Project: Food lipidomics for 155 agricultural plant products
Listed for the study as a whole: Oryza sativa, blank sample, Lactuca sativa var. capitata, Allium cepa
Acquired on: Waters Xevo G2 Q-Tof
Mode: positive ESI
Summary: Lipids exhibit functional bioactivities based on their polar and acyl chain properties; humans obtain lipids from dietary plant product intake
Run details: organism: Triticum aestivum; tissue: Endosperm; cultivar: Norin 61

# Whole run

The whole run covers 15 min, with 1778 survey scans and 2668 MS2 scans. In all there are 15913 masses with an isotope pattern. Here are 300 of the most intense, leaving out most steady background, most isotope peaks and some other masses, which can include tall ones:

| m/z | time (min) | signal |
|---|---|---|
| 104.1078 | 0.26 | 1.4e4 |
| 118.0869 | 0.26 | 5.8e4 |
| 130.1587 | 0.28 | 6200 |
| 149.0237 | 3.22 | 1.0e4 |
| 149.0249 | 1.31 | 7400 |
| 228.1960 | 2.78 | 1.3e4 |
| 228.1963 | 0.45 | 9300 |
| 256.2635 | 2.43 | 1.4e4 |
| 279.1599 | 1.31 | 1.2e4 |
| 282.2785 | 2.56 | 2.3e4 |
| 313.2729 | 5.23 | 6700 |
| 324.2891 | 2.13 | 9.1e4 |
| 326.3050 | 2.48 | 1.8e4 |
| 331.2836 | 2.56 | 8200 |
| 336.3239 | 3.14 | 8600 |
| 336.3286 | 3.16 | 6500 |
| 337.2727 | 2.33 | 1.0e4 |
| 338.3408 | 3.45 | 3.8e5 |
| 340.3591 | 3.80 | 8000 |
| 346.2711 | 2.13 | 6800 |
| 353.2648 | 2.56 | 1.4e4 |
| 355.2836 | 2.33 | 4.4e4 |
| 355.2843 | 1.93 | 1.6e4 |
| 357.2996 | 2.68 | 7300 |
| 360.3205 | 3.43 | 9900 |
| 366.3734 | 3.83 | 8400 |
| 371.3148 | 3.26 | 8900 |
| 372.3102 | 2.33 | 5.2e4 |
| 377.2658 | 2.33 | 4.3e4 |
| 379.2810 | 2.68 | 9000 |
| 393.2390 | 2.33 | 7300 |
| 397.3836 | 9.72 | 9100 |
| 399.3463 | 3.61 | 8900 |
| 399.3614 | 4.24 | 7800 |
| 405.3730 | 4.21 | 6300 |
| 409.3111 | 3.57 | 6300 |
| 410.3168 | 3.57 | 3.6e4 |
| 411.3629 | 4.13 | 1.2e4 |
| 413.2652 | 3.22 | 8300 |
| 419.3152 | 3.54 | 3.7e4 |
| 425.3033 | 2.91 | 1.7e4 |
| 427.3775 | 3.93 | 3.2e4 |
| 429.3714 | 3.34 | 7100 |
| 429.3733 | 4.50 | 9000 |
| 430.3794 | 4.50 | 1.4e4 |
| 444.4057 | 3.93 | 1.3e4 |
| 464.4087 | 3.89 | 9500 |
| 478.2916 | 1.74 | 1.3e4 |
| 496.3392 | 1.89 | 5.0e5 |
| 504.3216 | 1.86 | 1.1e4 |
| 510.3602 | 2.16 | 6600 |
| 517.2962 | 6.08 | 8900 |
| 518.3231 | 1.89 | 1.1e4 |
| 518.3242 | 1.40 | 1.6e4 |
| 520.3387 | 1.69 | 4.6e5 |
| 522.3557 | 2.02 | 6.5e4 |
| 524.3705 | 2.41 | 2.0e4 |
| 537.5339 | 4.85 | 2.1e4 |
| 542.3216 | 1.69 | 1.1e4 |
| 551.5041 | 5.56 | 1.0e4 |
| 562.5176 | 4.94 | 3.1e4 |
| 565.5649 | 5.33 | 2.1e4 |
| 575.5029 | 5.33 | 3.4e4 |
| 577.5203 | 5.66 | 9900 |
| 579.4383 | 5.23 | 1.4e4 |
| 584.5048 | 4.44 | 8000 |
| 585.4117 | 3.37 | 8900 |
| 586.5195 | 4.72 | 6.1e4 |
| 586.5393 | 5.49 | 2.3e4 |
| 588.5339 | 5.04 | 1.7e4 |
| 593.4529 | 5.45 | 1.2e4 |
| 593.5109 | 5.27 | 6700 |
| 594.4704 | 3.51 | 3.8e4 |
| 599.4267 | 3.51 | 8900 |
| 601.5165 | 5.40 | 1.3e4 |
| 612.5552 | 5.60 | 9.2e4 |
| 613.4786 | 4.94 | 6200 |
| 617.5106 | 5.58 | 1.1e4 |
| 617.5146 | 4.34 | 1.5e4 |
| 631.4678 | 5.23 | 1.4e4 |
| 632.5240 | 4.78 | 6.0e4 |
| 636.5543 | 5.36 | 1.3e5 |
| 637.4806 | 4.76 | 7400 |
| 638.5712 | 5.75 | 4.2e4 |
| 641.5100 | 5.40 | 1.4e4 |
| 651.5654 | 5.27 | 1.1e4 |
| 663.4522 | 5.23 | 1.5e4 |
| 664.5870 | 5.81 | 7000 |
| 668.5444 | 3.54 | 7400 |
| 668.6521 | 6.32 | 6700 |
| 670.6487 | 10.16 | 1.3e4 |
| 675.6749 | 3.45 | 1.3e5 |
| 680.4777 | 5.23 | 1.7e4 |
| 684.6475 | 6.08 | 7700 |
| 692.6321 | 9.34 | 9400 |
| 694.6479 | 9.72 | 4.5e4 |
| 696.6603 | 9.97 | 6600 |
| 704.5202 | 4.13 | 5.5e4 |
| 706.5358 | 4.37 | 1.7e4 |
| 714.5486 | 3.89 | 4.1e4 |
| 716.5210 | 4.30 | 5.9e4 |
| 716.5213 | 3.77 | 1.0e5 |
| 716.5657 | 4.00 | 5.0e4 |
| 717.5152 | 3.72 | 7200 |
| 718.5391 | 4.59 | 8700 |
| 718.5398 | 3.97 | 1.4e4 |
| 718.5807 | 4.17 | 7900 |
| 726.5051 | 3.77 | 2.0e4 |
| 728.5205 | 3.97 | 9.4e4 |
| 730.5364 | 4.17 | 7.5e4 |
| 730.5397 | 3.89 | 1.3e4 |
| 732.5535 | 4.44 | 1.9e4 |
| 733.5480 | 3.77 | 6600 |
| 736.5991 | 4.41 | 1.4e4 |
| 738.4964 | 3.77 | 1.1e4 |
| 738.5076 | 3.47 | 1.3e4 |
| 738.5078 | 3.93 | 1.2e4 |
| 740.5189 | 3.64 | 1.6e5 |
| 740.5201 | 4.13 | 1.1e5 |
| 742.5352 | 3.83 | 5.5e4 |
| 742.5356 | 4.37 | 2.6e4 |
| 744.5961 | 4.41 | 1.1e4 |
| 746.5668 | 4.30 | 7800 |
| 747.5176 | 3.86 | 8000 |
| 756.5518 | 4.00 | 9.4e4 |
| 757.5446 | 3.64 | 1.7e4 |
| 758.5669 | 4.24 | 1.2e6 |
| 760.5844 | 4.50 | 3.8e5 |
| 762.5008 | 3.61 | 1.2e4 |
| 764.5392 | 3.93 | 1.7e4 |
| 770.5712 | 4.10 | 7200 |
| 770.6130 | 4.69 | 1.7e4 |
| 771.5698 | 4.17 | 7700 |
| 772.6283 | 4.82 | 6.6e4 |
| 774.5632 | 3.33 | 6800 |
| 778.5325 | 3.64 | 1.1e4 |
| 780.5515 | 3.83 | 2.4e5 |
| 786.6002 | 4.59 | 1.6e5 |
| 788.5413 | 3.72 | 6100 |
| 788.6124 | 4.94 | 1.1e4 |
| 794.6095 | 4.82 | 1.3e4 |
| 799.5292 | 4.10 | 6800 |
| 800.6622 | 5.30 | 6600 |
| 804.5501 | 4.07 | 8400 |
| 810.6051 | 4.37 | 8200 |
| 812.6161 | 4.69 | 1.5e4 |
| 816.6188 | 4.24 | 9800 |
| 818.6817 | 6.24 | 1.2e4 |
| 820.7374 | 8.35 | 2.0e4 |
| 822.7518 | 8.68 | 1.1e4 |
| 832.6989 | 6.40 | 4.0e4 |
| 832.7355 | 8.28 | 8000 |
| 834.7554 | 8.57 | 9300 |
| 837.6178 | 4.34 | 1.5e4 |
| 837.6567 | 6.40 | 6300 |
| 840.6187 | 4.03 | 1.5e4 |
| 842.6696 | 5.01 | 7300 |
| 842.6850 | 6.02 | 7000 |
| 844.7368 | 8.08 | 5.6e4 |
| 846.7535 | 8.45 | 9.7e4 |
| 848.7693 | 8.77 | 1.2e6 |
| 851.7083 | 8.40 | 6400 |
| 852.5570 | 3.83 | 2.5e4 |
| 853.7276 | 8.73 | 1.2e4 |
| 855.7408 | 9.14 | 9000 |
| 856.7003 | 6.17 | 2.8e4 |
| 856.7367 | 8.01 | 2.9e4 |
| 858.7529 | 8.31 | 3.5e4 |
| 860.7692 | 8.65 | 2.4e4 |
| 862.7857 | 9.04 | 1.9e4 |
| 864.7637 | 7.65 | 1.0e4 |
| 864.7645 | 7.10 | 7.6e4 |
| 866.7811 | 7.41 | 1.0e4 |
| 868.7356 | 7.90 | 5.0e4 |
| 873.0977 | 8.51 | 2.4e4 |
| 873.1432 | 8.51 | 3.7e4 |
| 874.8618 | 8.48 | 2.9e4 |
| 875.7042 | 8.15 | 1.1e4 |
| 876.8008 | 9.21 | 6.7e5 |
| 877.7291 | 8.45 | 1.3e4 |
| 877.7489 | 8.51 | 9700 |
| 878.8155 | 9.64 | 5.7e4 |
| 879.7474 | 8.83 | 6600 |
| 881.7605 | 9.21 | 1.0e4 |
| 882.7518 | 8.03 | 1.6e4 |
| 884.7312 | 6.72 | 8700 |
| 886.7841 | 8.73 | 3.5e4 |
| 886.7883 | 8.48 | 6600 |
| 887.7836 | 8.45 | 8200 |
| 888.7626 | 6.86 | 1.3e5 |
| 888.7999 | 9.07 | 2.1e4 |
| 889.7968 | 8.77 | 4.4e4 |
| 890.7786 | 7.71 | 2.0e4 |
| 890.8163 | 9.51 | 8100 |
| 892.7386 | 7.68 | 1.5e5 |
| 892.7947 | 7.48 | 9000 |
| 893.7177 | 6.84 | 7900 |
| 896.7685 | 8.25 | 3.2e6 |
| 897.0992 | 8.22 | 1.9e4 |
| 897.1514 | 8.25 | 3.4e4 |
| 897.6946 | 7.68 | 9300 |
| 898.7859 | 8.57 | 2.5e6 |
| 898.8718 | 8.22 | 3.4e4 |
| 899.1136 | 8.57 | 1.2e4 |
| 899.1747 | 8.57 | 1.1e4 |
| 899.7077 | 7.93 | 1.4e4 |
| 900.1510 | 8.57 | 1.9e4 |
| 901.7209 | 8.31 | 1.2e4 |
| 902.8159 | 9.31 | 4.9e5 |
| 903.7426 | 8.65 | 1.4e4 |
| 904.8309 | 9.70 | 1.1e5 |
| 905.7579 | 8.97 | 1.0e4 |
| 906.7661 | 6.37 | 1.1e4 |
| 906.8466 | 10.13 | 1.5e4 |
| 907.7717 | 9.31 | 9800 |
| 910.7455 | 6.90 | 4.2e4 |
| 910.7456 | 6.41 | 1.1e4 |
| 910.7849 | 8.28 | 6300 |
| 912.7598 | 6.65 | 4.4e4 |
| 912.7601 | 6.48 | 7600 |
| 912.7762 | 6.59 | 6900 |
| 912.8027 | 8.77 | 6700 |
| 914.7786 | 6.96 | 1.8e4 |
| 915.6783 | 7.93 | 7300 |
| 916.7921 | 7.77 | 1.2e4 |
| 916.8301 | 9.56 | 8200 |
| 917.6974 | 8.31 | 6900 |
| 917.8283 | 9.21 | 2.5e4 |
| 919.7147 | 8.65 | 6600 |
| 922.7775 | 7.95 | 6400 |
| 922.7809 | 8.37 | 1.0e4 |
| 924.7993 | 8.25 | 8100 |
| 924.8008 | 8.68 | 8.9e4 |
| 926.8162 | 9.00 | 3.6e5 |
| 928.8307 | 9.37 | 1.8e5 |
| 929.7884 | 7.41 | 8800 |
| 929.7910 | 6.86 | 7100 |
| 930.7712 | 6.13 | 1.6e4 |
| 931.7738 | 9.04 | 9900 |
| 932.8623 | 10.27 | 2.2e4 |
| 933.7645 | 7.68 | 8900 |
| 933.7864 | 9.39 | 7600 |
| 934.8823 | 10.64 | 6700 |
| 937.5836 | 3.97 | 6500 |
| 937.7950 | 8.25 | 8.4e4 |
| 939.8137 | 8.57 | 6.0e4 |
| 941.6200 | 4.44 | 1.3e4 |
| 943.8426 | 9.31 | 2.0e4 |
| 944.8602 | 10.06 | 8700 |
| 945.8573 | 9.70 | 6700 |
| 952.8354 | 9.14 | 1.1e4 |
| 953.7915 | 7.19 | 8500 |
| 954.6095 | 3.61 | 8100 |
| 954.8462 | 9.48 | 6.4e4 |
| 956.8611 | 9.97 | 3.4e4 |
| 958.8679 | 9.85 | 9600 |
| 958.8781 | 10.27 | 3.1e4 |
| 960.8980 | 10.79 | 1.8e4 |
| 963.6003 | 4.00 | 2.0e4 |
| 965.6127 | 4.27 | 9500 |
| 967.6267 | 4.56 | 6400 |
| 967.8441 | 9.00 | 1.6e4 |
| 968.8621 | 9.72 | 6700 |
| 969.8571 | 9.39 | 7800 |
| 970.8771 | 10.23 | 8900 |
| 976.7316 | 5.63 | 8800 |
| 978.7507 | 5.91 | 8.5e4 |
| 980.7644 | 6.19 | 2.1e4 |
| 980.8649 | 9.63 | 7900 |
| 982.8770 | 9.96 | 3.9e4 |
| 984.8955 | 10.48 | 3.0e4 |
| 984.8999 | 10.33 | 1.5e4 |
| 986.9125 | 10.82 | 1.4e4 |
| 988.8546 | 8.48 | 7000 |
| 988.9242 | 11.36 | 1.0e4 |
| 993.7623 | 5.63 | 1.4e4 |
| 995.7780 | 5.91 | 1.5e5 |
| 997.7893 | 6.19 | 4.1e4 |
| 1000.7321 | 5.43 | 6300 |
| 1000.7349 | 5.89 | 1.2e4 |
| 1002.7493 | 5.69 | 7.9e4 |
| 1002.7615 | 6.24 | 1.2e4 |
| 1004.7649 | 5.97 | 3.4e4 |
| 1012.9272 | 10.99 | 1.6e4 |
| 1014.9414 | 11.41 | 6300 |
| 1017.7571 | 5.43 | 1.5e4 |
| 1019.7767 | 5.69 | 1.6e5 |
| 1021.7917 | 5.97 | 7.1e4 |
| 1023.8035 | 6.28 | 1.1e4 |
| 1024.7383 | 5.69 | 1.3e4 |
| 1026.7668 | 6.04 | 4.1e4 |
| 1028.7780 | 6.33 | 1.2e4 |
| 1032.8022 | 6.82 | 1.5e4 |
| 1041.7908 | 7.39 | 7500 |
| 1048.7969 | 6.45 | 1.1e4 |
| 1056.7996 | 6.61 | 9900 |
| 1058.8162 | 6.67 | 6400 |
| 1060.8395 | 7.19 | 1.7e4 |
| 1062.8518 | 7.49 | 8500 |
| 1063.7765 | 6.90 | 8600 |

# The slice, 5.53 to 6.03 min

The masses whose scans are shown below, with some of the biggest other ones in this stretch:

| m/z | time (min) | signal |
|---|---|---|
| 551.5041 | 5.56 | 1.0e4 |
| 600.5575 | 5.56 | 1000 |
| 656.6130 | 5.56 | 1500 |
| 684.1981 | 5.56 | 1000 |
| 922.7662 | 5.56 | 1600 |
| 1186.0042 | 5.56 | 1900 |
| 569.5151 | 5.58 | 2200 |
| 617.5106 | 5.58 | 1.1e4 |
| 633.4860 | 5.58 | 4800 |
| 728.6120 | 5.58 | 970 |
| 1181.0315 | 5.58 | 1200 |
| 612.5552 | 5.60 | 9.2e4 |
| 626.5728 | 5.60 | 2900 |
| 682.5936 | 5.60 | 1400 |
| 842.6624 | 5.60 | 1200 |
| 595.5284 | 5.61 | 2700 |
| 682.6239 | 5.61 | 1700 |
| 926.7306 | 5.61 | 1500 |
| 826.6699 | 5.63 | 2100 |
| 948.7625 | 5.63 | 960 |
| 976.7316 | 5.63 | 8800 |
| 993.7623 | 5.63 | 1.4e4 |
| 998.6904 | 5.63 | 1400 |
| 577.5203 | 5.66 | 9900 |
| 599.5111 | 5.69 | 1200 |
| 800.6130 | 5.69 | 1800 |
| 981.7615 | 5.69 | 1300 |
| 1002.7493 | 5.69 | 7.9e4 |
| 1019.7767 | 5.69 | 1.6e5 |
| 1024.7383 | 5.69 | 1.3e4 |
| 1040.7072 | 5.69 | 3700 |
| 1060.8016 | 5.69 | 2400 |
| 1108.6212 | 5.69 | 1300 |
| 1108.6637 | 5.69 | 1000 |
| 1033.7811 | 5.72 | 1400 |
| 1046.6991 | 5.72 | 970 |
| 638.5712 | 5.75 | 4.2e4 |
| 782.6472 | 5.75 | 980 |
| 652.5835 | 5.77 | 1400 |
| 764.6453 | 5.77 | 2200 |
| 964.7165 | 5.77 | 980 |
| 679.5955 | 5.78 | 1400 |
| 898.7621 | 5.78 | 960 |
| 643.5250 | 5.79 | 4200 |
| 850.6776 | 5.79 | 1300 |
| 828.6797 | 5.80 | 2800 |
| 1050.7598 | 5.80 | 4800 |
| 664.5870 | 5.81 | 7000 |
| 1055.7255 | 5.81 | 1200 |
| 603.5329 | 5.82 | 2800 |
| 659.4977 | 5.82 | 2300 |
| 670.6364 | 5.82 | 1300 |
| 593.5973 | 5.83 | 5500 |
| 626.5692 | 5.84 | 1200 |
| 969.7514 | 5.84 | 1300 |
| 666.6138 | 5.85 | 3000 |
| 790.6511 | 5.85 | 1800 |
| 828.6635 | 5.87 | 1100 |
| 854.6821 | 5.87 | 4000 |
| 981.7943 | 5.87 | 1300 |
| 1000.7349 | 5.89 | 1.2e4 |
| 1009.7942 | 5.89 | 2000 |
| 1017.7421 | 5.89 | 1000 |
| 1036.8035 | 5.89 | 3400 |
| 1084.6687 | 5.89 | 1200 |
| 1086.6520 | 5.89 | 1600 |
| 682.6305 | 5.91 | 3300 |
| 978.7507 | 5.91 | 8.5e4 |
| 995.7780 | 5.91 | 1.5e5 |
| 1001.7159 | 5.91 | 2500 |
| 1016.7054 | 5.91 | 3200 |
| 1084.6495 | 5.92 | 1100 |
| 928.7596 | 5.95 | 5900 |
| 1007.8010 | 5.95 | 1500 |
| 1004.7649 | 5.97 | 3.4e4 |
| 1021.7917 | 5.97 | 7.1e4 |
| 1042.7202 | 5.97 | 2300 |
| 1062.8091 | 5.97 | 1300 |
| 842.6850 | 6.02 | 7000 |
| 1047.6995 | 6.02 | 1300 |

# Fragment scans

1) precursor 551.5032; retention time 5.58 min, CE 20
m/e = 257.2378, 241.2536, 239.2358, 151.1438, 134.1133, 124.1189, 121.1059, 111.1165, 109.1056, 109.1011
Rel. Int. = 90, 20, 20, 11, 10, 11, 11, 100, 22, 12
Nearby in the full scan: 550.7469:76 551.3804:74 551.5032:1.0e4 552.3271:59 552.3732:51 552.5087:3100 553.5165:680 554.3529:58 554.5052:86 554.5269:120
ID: Tentative composition C35H67O4+. Estimated probability 0.50.
Fragment ions:
  m/z 241.2536 C16H33O+
  m/z 239.2358 C16H31O+
  m/z 111.1165 C8H15+
  m/z 109.1011 C8H13+
Candidates for C35H66O4 [M+H]+, with the chance of each:
  artemoin A, CCCCCCCCCCC(O)C(O)CCCCCCCCCCCCCCCCCCC1=CC(C)OC1=O 11%
  artemoin B, CCCCCCCCCCCCC(O)C(O)CCCCCCCCCCCCCCCCC1=CC(C)OC1=O 3%
  something else 86%

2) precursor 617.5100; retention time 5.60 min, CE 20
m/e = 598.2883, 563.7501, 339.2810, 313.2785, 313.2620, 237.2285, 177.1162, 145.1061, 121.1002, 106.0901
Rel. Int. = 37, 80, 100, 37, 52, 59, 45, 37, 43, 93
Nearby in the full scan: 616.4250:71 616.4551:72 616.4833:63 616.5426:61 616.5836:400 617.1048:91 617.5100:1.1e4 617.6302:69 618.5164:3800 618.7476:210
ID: The ion is C37H70NaO5+. This ion alone may not settle the call.

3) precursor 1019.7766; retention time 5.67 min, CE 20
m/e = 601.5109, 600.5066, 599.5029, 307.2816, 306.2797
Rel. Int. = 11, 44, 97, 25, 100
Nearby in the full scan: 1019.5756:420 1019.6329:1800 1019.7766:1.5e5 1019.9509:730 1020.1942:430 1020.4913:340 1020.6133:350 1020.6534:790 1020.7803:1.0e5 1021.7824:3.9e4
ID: Ion C59H108N2O9P+, likely [M+NH4]+ of C59H104NO9P; structure open. Estimated probability 0.95.
Fragment ions:
  m/z 306.2797 C20H36NO+

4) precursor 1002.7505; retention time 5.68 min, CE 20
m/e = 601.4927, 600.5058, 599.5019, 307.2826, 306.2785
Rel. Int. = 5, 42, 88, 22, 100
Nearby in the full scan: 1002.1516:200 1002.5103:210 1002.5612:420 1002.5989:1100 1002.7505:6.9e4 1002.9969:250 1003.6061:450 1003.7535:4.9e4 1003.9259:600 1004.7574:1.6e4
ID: Elutes with scan 3, and together they fit one molecule, C59H104NO9P, as [M+NH4]+ there and [M+H]+ here. That would make the ion C59H105NO9P+.
Fragment ions:
  m/z 601.4927 C35H70O5P+
  m/z 599.5019 C39H67O4+
  m/z 306.2785 C20H36NO+

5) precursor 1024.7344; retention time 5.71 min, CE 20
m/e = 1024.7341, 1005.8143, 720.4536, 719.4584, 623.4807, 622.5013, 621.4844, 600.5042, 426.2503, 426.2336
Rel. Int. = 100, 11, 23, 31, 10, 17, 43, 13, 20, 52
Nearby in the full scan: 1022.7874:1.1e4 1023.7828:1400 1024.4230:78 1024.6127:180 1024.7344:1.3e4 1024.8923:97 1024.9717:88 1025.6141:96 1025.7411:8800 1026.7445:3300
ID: Appears at about the same time as scan 3, and together they fit one molecule, C59H104NO9P, as [M+NH4]+ there and [M+Na]+ here. Tentatively CCCCCC=CCC=CCC=CCC=CCCCCCCCCCCCC(=O)OCC(COP(=O)(O)OCCNC(=O)CCCCCCCC=CCC=CCCCCC)OC(=O)CCCCCCC or a related isomer (C59H104NO9P, [M+Na]+). Estimated probability 0.52. Class: Glycerophospholipids. This ion alone may not settle the call.
Fragment ions:
  m/z 1024.7341 precursor
  m/z 720.4536 C38H68NNaO8P+
  m/z 719.4584 C39H69NaO8P+

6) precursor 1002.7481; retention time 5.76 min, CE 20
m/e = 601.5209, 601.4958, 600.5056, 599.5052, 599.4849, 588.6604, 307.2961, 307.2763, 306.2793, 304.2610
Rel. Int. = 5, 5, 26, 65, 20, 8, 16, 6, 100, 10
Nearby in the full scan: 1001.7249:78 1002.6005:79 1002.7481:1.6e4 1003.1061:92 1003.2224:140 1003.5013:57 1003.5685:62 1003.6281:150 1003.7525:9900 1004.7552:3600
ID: Comes out with scan 5, and together they fit one molecule, C59H104NO9P, as [M+Na]+ there and [M+H]+ here. The ion is then C59H105NO9P+.
Fragment ions:
  m/z 601.5209 C39H69O4+
  m/z 599.5052 C39H67O4+
  m/z 306.2793 C20H36NO+

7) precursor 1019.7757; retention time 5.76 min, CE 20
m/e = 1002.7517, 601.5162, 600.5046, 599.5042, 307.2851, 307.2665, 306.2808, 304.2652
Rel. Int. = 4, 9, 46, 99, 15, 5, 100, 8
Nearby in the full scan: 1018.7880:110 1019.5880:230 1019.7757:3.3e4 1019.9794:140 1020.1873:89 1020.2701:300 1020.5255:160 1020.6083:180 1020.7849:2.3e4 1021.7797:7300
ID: Comes out with scan 5, and together they fit one molecule, C59H104NO9P, as [M+Na]+ there and [M+NH4]+ here. So this ion is probably C59H108N2O9P+.
Fragment ions:
  m/z 1002.7517 C59H105NO9P+ (loss of NH3)
  m/z 306.2808 C20H36NO+
  m/z 304.2652 C20H34NO+

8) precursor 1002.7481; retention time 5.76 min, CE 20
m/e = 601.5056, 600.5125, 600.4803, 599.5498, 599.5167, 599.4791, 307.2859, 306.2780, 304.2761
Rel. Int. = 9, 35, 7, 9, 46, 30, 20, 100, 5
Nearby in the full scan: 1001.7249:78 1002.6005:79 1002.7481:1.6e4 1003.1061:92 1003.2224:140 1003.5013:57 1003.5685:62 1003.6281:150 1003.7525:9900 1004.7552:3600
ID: Comes out with scan 5, and the two masses fit one molecule, C59H104NO9P, as [M+Na]+ there and [M+H]+ here. Tentatively CCCCCC=CCC=CCC=CCC=CCCCCCCCCCCCC(=O)OCC(COP(=O)(O)OCCNC(=O)CCCCCCCC=CCC=CCCCCC)OC(=O)CCCCCCC or a related isomer (C59H104NO9P, [M+H]+). Estimated probability 0.51. Class: Glycerophospholipids. This ion alone may not settle the call.
Fragment ions:
  m/z 599.5498 C37H76O3P+
  m/z 599.4791 C35H68O5P+
  m/z 306.2780 C20H36NO+

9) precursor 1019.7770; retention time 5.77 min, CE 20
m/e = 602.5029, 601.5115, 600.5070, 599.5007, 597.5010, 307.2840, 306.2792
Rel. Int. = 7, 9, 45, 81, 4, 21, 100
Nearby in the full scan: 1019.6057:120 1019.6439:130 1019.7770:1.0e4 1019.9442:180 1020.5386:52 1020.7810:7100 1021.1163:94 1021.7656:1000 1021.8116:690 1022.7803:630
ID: Elutes with scan 5, and together they fit one molecule, C59H104NO9P, as [M+Na]+ there and [M+NH4]+ here. The ion is then C59H108N2O9P+.
Fragment ions:
  m/z 306.2792 C20H36NO+

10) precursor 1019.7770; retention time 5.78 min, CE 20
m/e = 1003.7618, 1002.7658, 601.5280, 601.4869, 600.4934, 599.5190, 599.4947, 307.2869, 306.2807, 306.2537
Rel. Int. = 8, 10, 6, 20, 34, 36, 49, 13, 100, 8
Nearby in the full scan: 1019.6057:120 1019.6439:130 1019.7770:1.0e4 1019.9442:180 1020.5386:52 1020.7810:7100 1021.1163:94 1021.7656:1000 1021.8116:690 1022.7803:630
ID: Appears at about the same time as scan 5, and the two masses fit one molecule, C59H104NO9P, as [M+Na]+ there and [M+NH4]+ here. Without that clue: Tentatively CCCCC=CCCCCCCCC(=O)OC(COC(=O)CCCCCCCCC=CCC=CCC=CCCCCC)COP(=O)(O)OCCNC(=O)CCCCCCCC=CCC=CCCCCC or a related isomer (C59H104NO9P, [M+NH4]+). This ion alone may not settle the call. Estimated probability 0.50.
Fragment ions:
  m/z 306.2807 C20H36NO+

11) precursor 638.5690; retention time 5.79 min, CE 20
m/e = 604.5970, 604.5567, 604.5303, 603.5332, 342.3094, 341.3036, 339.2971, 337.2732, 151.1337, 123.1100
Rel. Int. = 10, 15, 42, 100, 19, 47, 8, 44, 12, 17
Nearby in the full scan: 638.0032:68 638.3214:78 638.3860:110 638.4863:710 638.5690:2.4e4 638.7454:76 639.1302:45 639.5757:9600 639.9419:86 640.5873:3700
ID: The ion is C39H76NO5+. Estimated probability 0.98. Class: Glycerolipids. A better scan would help confirm this.
Fragment ions:
  m/z 604.5303 C38H70NO4+
  m/z 603.5332 C39H71O4+ (loss of H2O + NH3)
  m/z 341.3036 C21H41O3+
  m/z 337.2732 C21H37O3+

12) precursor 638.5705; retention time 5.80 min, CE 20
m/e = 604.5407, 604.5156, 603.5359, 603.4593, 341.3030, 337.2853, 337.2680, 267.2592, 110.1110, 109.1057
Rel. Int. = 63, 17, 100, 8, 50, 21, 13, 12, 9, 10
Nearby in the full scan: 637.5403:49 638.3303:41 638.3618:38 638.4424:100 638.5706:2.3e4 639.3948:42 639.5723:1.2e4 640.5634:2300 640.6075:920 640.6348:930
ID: Ion C39H76NO5+, likely [M+NH4]+ of C39H72O5; structure open. A better scan would help confirm this. Estimated probability 0.91.
Fragment ions:
  m/z 604.5407 C39H72O4+•
  m/z 603.5359 C39H71O4+ (loss of H2O + NH3)
  m/z 341.3030 C21H41O3+

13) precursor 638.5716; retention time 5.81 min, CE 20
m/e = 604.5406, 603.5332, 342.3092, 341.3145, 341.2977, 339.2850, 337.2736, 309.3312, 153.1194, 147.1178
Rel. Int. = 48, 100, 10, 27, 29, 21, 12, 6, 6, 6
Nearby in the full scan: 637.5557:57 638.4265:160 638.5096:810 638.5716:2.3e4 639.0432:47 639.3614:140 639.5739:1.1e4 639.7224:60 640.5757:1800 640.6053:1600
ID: Ion C39H76NO5+, likely [M+NH4]+ of C39H72O5; structure open. Estimated probability 0.92. Class: Glycerolipids. A better scan would help confirm this.
Fragment ions:
  m/z 604.5406 C39H72O4+•
  m/z 603.5332 C39H71O4+ (loss of H2O + NH3)
  m/z 337.2736 C21H37O3+
  m/z 147.1178 C11H15+

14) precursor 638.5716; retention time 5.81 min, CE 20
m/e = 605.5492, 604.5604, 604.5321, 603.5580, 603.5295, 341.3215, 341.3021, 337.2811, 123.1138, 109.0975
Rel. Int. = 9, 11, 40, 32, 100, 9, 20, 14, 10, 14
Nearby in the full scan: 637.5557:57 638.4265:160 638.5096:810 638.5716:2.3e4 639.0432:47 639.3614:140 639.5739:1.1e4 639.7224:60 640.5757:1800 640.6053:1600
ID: The ion is C39H76NO5+. A better scan would help confirm this.

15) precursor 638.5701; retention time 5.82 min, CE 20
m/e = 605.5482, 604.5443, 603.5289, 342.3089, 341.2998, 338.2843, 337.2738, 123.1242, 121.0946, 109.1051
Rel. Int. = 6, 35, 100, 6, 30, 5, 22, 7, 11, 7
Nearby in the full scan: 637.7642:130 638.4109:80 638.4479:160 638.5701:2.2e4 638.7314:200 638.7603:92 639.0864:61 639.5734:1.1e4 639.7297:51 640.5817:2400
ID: The ion is C39H76NO5+. A better scan would help confirm this.

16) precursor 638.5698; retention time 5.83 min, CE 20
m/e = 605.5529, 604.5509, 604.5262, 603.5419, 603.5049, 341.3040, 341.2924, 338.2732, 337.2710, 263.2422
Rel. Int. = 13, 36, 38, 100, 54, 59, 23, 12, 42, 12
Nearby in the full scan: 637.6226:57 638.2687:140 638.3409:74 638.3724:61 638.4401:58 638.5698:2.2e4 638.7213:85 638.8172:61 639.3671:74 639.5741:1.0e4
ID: The ion is C39H76NO5+.

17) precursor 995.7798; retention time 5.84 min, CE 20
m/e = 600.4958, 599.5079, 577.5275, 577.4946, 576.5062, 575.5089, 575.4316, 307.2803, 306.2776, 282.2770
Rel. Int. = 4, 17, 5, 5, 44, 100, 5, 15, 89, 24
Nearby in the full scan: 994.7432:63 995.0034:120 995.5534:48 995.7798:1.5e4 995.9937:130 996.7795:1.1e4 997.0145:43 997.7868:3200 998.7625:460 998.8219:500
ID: Ion C57H108N2O9P+, likely [M+NH4]+ of C57H104NO9P; structure open. Estimated probability 0.94. Class: Glycerophospholipids.
Fragment ions:
  m/z 577.5275 C36H69N2O3+
  m/z 306.2776 C20H36NO+

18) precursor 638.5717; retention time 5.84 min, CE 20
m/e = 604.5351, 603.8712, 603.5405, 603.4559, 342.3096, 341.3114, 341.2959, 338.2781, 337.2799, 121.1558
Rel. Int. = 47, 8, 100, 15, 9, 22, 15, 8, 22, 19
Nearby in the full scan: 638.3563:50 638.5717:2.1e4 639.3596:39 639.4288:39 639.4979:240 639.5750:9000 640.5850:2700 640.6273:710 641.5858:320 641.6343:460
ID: The ion is C39H76NO5+. A better scan would help confirm this.

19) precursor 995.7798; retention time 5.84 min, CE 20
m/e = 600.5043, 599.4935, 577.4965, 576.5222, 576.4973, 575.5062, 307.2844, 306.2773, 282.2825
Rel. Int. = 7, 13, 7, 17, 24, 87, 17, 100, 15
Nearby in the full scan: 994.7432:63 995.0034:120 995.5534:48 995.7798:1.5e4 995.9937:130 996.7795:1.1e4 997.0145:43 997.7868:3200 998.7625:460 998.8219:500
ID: Ion C57H108N2O9P+, likely [M+NH4]+ of C57H104NO9P; structure open. Estimated probability 0.89. Class: Glycerophospholipids. A better scan would help confirm this.
Fragment ions:
  m/z 576.5222 C33H70NO6+
  m/z 576.4973 C36H66NO4+
  m/z 306.2773 C20H36NO+

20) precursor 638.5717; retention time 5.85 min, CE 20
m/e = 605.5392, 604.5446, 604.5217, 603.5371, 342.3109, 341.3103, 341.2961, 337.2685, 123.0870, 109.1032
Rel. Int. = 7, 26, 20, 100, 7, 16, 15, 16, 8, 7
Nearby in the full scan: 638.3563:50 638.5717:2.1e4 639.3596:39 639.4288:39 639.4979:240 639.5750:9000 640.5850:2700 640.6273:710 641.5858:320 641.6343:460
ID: Ion C39H76NO5+, likely [M+NH4]+ of C39H72O5; structure open. Estimated probability 0.91. Class: Glycerolipids. A better scan would help confirm this.
Fragment ions:
  m/z 604.5446 C39H72O4+•
  m/z 603.5371 C39H71O4+ (loss of H2O + NH3)

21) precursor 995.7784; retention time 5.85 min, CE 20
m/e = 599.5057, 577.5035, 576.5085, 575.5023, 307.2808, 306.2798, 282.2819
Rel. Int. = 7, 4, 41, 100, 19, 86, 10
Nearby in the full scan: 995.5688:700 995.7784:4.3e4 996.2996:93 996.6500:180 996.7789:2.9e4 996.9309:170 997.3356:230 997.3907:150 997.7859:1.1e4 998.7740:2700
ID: Ion C57H108N2O9P+, likely [M+NH4]+ of C57H104NO9P; structure open. Estimated probability 0.95.
Fragment ions:
  m/z 306.2798 C20H36NO+

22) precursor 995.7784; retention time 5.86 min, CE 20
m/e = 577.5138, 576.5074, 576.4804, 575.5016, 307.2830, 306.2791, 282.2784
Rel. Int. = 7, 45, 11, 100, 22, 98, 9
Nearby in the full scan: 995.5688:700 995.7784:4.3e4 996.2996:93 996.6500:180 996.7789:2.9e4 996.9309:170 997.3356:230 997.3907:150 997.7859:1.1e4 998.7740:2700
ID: Ion C57H108N2O9P+, likely [M+NH4]+ of C57H104NO9P; structure open. Estimated probability 0.95.
Fragment ions:
  m/z 306.2791 C20H36NO+
  m/z 282.2784 C18H36NO+

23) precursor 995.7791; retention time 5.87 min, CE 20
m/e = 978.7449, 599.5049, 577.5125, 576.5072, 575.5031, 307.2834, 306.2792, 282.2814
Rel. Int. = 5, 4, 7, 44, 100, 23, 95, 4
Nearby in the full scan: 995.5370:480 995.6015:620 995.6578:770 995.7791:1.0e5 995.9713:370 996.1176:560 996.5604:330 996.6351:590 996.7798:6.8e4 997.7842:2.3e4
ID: Ion C57H108N2O9P+, likely [M+NH4]+ of C57H104NO9P; structure open. Estimated probability 0.95. Class: Glycerophospholipids.
Fragment ions:
  m/z 306.2792 C20H36NO+

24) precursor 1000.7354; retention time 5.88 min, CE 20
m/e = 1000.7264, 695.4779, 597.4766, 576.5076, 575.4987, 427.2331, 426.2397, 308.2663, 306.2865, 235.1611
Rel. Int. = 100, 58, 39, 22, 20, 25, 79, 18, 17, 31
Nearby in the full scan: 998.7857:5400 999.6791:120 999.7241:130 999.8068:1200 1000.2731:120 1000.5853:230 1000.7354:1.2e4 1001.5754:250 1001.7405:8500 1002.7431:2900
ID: Appears at about the same time as scan 17, and together they fit one molecule, C57H104NO9P, as [M+NH4]+ there and [M+Na]+ here. Tentatively CCCCCC=CCC=CCCCCCCCCCC(=O)OCC(COP(=O)(O)OCCNC(=O)CCCCCCCC=CCC=CCCCCC)OC(=O)CCCCCCCCCCCCC or a related isomer (C57H104NO9P, [M+Na]+). Estimated probability 0.52. Class: Glycerophospholipids. This ion alone may not settle the call.
Fragment ions:
  m/z 1000.7264 precursor
  m/z 695.4779 C41H69NaO5P+

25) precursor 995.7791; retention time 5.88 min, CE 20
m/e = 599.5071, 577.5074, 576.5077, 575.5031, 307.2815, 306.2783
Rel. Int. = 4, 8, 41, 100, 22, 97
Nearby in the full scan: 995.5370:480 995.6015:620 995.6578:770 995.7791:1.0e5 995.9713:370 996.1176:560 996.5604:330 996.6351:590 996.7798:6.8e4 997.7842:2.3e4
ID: Comes out with scan 24, and together they fit one molecule, C57H104NO9P, as [M+Na]+ there and [M+NH4]+ here. The ion is then C57H108N2O9P+.
Fragment ions:
  m/z 306.2783 C20H36NO+

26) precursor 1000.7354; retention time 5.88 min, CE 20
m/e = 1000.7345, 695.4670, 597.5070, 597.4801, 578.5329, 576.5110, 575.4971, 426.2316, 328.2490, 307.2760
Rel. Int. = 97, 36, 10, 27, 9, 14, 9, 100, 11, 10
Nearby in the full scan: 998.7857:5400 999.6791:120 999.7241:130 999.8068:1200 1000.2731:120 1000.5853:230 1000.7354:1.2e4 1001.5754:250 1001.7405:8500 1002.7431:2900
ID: Comes out with scan 17, and together they fit one molecule, C57H104NO9P, as [M+NH4]+ there and [M+Na]+ here. Tentatively CCCCCC=CCC=CCCCCCCCCCC(=O)OCC(COP(=O)(O)OCCNC(=O)CCCCCCCC=CCC=CCCCCC)OC(=O)CCCCCCCCCCCCC or a related isomer (C57H104NO9P, [M+Na]+). Estimated probability 0.52. Class: Glycerophospholipids. This ion alone may not settle the call.
Fragment ions:
  m/z 1000.7345 precursor
  m/z 578.5329 C40H68NO+
  m/z 328.2490 C18H34NO4+

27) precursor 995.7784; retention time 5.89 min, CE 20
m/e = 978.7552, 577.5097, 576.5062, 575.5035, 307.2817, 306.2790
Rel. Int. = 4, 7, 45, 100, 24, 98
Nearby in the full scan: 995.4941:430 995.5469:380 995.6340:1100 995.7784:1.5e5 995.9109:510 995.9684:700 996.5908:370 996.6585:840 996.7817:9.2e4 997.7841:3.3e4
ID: Appears at about the same time as scan 24, and together they fit one molecule, C57H104NO9P, as [M+Na]+ there and [M+NH4]+ here. So this ion is probably C57H108N2O9P+.
Fragment ions:
  m/z 978.7552 C57H105NO9P+ (loss of NH3)
  m/z 306.2790 C20H36NO+

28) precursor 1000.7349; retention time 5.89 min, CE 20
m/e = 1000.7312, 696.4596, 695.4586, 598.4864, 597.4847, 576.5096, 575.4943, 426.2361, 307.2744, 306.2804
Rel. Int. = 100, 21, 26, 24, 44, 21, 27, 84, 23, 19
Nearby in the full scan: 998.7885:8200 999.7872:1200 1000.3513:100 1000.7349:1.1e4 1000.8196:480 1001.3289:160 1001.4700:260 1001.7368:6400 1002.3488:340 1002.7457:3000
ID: Appears at about the same time as scan 17, and together they fit one molecule, C57H104NO9P, as [M+NH4]+ there and [M+Na]+ here. Tentatively CCCCCC=CCC=CCCCCCCCCCC(=O)OCC(COP(=O)(O)OCCNC(=O)CCCCCCCC=CCC=CCCCCC)OC(=O)CCCCCCCCCCCCC or a related isomer (C57H104NO9P, [M+Na]+). This ion alone may not settle the call. Estimated probability 0.52.
Fragment ions:
  m/z 1000.7312 precursor
  m/z 695.4586 C37H69NaO8P+
  m/z 306.2804 C20H36NO+

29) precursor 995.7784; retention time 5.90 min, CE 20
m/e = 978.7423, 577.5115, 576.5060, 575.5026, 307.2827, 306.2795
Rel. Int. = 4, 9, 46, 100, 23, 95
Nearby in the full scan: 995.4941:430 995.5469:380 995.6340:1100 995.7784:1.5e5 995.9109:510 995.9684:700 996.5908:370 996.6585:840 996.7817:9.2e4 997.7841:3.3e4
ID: Elutes with scan 24, and together they fit one molecule, C57H104NO9P, as [M+Na]+ there and [M+NH4]+ here. So this ion is probably C57H108N2O9P+.
Fragment ions:
  m/z 306.2795 C20H36NO+

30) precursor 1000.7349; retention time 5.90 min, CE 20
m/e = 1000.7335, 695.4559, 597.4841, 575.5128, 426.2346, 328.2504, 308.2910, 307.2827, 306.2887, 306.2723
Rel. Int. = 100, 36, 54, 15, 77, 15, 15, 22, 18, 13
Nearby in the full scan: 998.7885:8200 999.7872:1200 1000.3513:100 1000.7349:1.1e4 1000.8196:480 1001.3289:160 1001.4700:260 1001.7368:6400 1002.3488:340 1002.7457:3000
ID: Appears at about the same time as scan 17, and the two masses fit one molecule, C57H104NO9P, as [M+NH4]+ there and [M+Na]+ here. Tentatively CCCCCC=CCC=CCCCCCCCCCC(=O)OCC(COP(=O)(O)OCCNC(=O)CCCCCCCC=CCC=CCCCCC)OC(=O)CCCCCCCCCCCCC or a related isomer (C57H104NO9P, [M+Na]+). Estimated probability 0.52. Class: Glycerophospholipids. This ion alone may not settle the call.
Fragment ions:
  m/z 1000.7335 precursor
  m/z 695.4559 C38H66NO8P+•
  m/z 308.2910 C18H39NNaO+

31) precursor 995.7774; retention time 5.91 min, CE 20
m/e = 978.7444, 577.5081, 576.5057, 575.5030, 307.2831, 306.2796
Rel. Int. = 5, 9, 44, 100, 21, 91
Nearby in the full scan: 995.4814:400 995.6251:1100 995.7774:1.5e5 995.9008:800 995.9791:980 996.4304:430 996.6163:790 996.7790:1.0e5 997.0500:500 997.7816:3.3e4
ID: Comes out with scan 24, and the two masses fit one molecule, C57H104NO9P, as [M+Na]+ there and [M+NH4]+ here. The ion is then C57H108N2O9P+.
Fragment ions:
  m/z 306.2796 C20H36NO+

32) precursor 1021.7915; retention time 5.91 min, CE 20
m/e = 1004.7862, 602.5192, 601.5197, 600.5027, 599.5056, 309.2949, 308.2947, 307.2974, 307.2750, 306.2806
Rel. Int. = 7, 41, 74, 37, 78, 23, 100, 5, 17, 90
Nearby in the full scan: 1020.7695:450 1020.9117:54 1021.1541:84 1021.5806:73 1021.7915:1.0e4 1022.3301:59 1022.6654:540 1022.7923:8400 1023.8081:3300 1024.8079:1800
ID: Ion C59H110N2O9P+, likely [M+NH4]+ of C59H106NO9P; structure open. Estimated probability 0.72.
Fragment ions:
  m/z 308.2947 C20H38NO+
  m/z 307.2974 C21H39O+
  m/z 306.2806 C20H36NO+
Candidates for C59H106NO9P [M+NH4]+, with the chance of each:
  CCCCCC=CCC=CCCCCCCCC(=O)NCCOP(=O)(O)OCC(COC(=O)CCCCCCCC=CCCCCCCCC)OC(=O)CCCCCCCC=CCC=CCCCCC 18%
  something else 82%

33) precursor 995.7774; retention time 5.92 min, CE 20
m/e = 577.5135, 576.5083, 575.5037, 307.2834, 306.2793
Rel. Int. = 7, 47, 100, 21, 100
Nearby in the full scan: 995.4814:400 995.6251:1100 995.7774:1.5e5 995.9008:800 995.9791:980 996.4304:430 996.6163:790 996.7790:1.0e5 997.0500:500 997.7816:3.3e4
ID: Elutes with scan 24, and the two masses fit one molecule, C57H104NO9P, as [M+Na]+ there and [M+NH4]+ here. The ion is then C57H108N2O9P+.
Fragment ions:
  m/z 306.2793 C20H36NO+

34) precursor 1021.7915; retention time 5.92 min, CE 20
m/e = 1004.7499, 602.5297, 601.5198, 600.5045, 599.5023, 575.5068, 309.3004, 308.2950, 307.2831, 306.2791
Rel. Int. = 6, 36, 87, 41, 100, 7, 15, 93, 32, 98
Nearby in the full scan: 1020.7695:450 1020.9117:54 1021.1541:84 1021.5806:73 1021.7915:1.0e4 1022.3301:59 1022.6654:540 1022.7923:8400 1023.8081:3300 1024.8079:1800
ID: Ion C59H110N2O9P+, likely [M+NH4]+ of C59H106NO9P; structure open. Estimated probability 0.72. Class: Glycerophospholipids.
Fragment ions:
  m/z 602.5297 C35H73NO4P+
  m/z 308.2950 C20H38NO+
  m/z 306.2791 C20H36NO+
Candidates for C59H106NO9P [M+NH4]+, with the chance of each:
  CCCCCC=CCC=CCCCCCCCC(=O)NCCOP(=O)(O)OCC(COC(=O)CCCCCCCC=CCCCCCCCC)OC(=O)CCCCCCCC=CCC=CCCCCC 18%
  something else 82%

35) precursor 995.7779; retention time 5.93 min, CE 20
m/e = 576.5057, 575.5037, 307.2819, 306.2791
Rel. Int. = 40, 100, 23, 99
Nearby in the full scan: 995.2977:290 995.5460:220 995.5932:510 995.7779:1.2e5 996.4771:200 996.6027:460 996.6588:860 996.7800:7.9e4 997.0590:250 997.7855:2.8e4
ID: Comes out with scan 24, and the two masses fit one molecule, C57H104NO9P, as [M+Na]+ there and [M+NH4]+ here. The ion is then C57H108N2O9P+.
Fragment ions:
  m/z 306.2791 C20H36NO+

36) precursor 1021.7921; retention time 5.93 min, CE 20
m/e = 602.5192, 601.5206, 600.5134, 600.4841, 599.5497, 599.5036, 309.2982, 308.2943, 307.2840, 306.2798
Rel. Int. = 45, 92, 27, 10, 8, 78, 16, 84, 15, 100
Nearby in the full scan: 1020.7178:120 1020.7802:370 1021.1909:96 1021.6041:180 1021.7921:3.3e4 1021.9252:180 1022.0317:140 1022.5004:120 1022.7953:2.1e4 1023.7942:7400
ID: Ion C59H110N2O9P+, likely [M+NH4]+ of C59H106NO9P; structure open. Estimated probability 0.73. Class: Glycerophospholipids.
Fragment ions:
  m/z 600.5134 C35H71NO4P+
  m/z 308.2943 C20H38NO+
  m/z 306.2798 C20H36NO+
Candidates for C59H106NO9P [M+NH4]+, with the chance of each:
  CCCCCC=CCC=CCCCCCCCC(=O)NCCOP(=O)(O)OCC(COC(=O)CCCCCCCC=CCCCCCCCC)OC(=O)CCCCCCCC=CCC=CCCCCC 18%
  something else 82%

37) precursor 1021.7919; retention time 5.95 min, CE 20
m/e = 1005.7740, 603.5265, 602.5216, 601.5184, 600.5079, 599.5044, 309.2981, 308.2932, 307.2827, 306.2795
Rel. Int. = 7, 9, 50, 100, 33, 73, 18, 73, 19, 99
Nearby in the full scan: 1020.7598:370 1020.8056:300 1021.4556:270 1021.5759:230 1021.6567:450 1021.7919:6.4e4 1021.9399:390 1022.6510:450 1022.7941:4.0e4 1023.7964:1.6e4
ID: Ion C59H110N2O9P+, likely [M+NH4]+ of C59H106NO9P; structure open. Estimated probability 0.73.
Fragment ions:
  m/z 308.2932 C20H38NO+
  m/z 306.2795 C20H36NO+
Candidates for C59H106NO9P [M+NH4]+, with the chance of each:
  CCCCCC=CCC=CCCCCCCCC(=O)NCCOP(=O)(O)OCC(COC(=O)CCCCCCCC=CCCCCCCCC)OC(=O)CCCCCCCC=CCC=CCCCCC 18%
  something else 82%

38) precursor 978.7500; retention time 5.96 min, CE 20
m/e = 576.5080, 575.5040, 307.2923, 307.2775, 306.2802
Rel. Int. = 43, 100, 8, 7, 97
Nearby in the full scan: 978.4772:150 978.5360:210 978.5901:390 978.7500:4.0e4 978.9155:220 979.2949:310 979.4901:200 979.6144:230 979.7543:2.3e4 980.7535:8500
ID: Comes out with scan 24, and the two masses fit one molecule, C57H104NO9P, as [M+Na]+ there and [M+H]+ here. That would make the ion C57H105NO9P+.
Fragment ions:
  m/z 575.5040 C37H67O4+
  m/z 306.2802 C20H36NO+
Candidates for C57H104NO9P [M+H]+, with the chance of each:
  CCCCCC=CCC=CCCCCCCCC(=O)NCCOP(=O)(O)OCC(COC(=O)CCCCCCCCCCCCCCC)OC(=O)CCCCCCCC=CCC=CCCCCC 45%
  CCCCCC=CCC=CCCCCCCCC(=O)NCCOP(=O)(O)OCC(COC(=O)CCCCCCCC=CCC=CCCCCC)OC(=O)CCCCCCCCCCCCCCC 25%
  something else 30%

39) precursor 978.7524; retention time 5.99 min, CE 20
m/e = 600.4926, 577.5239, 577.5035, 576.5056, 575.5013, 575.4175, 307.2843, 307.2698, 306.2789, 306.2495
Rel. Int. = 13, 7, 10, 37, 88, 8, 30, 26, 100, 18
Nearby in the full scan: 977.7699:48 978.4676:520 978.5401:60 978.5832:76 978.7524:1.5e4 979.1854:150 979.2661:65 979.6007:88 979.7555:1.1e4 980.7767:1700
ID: Appears at about the same time as scan 24, and together they fit one molecule, C57H104NO9P, as [M+Na]+ there and [M+H]+ here. The ion is then C57H105NO9P+.
Fragment ions:
  m/z 575.5013 C37H67O4+
  m/z 306.2789 C20H36NO+
Candidates for C57H104NO9P [M+H]+, with the chance of each:
  CCCCCC=CCC=CCCCCCCCC(=O)NCCOP(=O)(O)OCC(COC(=O)CCCCCCCCCCCCCCC)OC(=O)CCCCCCCC=CCC=CCCCCC 45%
  CCCCCC=CCC=CCCCCCCCC(=O)NCCOP(=O)(O)OCC(COC(=O)CCCCCCCC=CCC=CCCCCC)OC(=O)CCCCCCCCCCCCCCC 25%
  something else 30%

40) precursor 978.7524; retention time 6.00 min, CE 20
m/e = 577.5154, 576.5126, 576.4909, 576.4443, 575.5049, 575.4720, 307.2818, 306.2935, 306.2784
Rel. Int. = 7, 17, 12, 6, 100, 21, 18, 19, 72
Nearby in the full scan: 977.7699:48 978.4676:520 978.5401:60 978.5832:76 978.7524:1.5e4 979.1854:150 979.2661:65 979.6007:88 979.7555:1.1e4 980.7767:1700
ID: Comes out with scan 24, and the two masses fit one molecule, C57H104NO9P, as [M+Na]+ there and [M+H]+ here. That would make the ion C57H105NO9P+.
Fragment ions:
  m/z 575.5049 C37H67O4+
  m/z 306.2784 C20H36NO+
Candidates for C57H104NO9P [M+H]+, with the chance of each:
  CCCCCC=CCC=CCCCCCCCC(=O)NCCOP(=O)(O)OCC(COC(=O)CCCCCCCCCCCCCCC)OC(=O)CCCCCCCC=CCC=CCCCCC 45%
  CCCCCC=CCC=CCCCCCCCC(=O)NCCOP(=O)(O)OCC(COC(=O)CCCCCCCC=CCC=CCCCCC)OC(=O)CCCCCCCCCCCCCCC 25%
  something else 30%

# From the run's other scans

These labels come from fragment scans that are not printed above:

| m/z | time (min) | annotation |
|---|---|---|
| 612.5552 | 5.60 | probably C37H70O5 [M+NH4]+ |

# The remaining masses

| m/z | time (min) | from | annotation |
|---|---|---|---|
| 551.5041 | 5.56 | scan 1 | tentatively C35H67O4+ |
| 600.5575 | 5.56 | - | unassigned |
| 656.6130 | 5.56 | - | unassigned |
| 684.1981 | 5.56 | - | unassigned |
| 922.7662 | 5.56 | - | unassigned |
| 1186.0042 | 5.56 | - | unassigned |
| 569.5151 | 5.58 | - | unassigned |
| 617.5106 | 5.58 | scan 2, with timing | probably [M+Na]+ of the molecule that gives 612.5552 (C37H70O5) |
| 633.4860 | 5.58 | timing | probably [M+K]+ of the molecule that gives 612.5552 (C37H70O5) |
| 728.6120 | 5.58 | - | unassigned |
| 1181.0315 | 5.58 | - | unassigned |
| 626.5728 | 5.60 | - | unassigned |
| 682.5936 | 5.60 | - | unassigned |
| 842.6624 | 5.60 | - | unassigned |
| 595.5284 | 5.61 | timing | probably [M+H]+ of the molecule that gives 612.5552 (C37H70O5) |
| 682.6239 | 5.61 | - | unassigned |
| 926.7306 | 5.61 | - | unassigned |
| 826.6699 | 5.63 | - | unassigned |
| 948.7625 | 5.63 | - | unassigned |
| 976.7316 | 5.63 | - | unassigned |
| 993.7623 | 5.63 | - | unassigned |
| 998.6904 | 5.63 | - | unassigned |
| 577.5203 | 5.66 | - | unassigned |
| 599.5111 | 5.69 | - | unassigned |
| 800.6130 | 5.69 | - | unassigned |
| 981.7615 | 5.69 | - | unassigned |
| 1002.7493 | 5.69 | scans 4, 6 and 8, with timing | tentatively CCCCCC=CCC=CCC=CCC=CCCCCCCCCCCCC(=O)OCC(COP(=O)(O)OCCNC(=O)CCCCCCCC=CCC=CCCCCC)OC(=O)CCCCCCC or an isomer, C59H104NO9P [M+H]+, though it may just be [M+H]+ of the molecule that gives 1019.7767 (C59H104NO9P) |
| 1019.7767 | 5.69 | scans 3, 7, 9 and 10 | tentatively CCCCC=CCCCCCCCC(=O)OC(COC(=O)CCCCCCCCC=CCC=CCC=CCCCCC)COP(=O)(O)OCCNC(=O)CCCCCCCC=CCC=CCCCCC or an isomer, C59H104NO9P [M+NH4]+ |
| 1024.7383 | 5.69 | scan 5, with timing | tentatively CCCCCC=CCC=CCC=CCC=CCCCCCCCCCCCC(=O)OCC(COP(=O)(O)OCCNC(=O)CCCCCCCC=CCC=CCCCCC)OC(=O)CCCCCCC or an isomer, C59H104NO9P [M+Na]+, though it may just be [M+Na]+ of the molecule that gives 1019.7767 (C59H104NO9P) |
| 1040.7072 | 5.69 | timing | probably [M+K]+ of the molecule that gives 1019.7767 (C59H104NO9P) |
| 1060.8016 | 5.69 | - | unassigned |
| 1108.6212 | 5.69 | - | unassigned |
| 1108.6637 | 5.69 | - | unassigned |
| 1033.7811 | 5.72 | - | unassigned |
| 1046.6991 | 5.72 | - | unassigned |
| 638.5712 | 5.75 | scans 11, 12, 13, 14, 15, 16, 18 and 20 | probably C39H72O5 [M+NH4]+ |
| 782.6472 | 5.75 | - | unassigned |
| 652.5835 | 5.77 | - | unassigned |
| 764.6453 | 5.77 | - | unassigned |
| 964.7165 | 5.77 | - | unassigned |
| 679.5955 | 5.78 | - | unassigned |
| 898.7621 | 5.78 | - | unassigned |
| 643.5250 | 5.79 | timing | probably [M+Na]+ of the molecule that gives 638.5712 (C39H72O5) |
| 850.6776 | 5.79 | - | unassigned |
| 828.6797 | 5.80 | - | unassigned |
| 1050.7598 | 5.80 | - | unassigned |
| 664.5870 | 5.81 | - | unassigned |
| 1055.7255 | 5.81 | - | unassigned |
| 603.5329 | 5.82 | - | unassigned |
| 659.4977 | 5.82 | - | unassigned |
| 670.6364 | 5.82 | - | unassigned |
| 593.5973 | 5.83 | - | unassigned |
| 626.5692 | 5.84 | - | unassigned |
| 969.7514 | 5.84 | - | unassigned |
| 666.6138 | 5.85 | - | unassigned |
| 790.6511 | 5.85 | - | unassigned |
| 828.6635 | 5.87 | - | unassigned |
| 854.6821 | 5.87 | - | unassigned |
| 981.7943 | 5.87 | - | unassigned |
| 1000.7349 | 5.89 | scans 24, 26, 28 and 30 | tentatively CCCCCC=CCC=CCCCCCCCCCC(=O)OCC(COP(=O)(O)OCCNC(=O)CCCCCCCC=CCC=CCCCCC)OC(=O)CCCCCCCCCCCCC or an isomer, C57H104NO9P [M+Na]+ |
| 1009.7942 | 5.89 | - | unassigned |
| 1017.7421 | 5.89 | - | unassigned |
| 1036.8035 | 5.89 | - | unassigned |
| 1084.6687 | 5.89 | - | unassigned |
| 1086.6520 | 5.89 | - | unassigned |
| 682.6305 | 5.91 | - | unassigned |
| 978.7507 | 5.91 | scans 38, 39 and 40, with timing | probably [M+H]+ of the molecule that gives 1000.7349 (C57H104NO9P) |
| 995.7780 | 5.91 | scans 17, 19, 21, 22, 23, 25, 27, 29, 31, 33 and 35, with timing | probably [M+NH4]+ of the molecule that gives 1000.7349 (C57H104NO9P) |
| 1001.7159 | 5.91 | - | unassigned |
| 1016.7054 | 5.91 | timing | probably [M+K]+ of the molecule that gives 1000.7349 (C57H104NO9P) |
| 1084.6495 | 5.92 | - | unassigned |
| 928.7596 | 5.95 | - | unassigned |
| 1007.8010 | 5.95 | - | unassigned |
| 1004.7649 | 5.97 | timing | probably [M+H]+ of the molecule that gives 1021.7917 (C59H106NO9P) |
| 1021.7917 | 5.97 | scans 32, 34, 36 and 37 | probably C59H106NO9P [M+NH4]+ |
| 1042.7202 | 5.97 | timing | probably [M+K]+ of the molecule that gives 1021.7917 (C59H106NO9P) |
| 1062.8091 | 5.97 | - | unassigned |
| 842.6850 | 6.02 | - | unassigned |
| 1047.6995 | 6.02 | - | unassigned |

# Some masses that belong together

- At 5.60 min, 4 masses probably come from one molecule, C37H70O5: 612.5552 [M+NH4]+, 595.5284 [M+H]+, 617.5106 [M+Na]+ and 633.4860 [M+K]+.
- At 5.69 min, 2 masses probably come from one molecule, tentatively CCCCC=CCCCCCCCC(=O)OC(COC(=O)CCCCCCCCC=CCC=CCC=CCCCCC)COP(=O)(O)OCCNC(=O)CCCCCCCC=CCC=CCCCCC or an isomer (C59H104NO9P): 1019.7767 [M+NH4]+ and 1040.7072 [M+K]+.
- At 5.75 min, 2 masses probably come from one molecule, C39H72O5: 638.5712 [M+NH4]+ and 643.5250 [M+Na]+.
- At 5.89 min, 4 masses probably come from one molecule, tentatively CCCCCC=CCC=CCCCCCCCCCC(=O)OCC(COP(=O)(O)OCCNC(=O)CCCCCCCC=CCC=CCCCCC)OC(=O)CCCCCCCCCCCCC or an isomer (C57H104NO9P): 1000.7349 [M+Na]+, 978.7507 [M+H]+, 995.7780 [M+NH4]+ and 1016.7054 [M+K]+.
- At 5.97 min, 3 masses probably come from one molecule, C59H106NO9P: 1021.7917 [M+NH4]+, 1004.7649 [M+H]+ and 1042.7202 [M+K]+.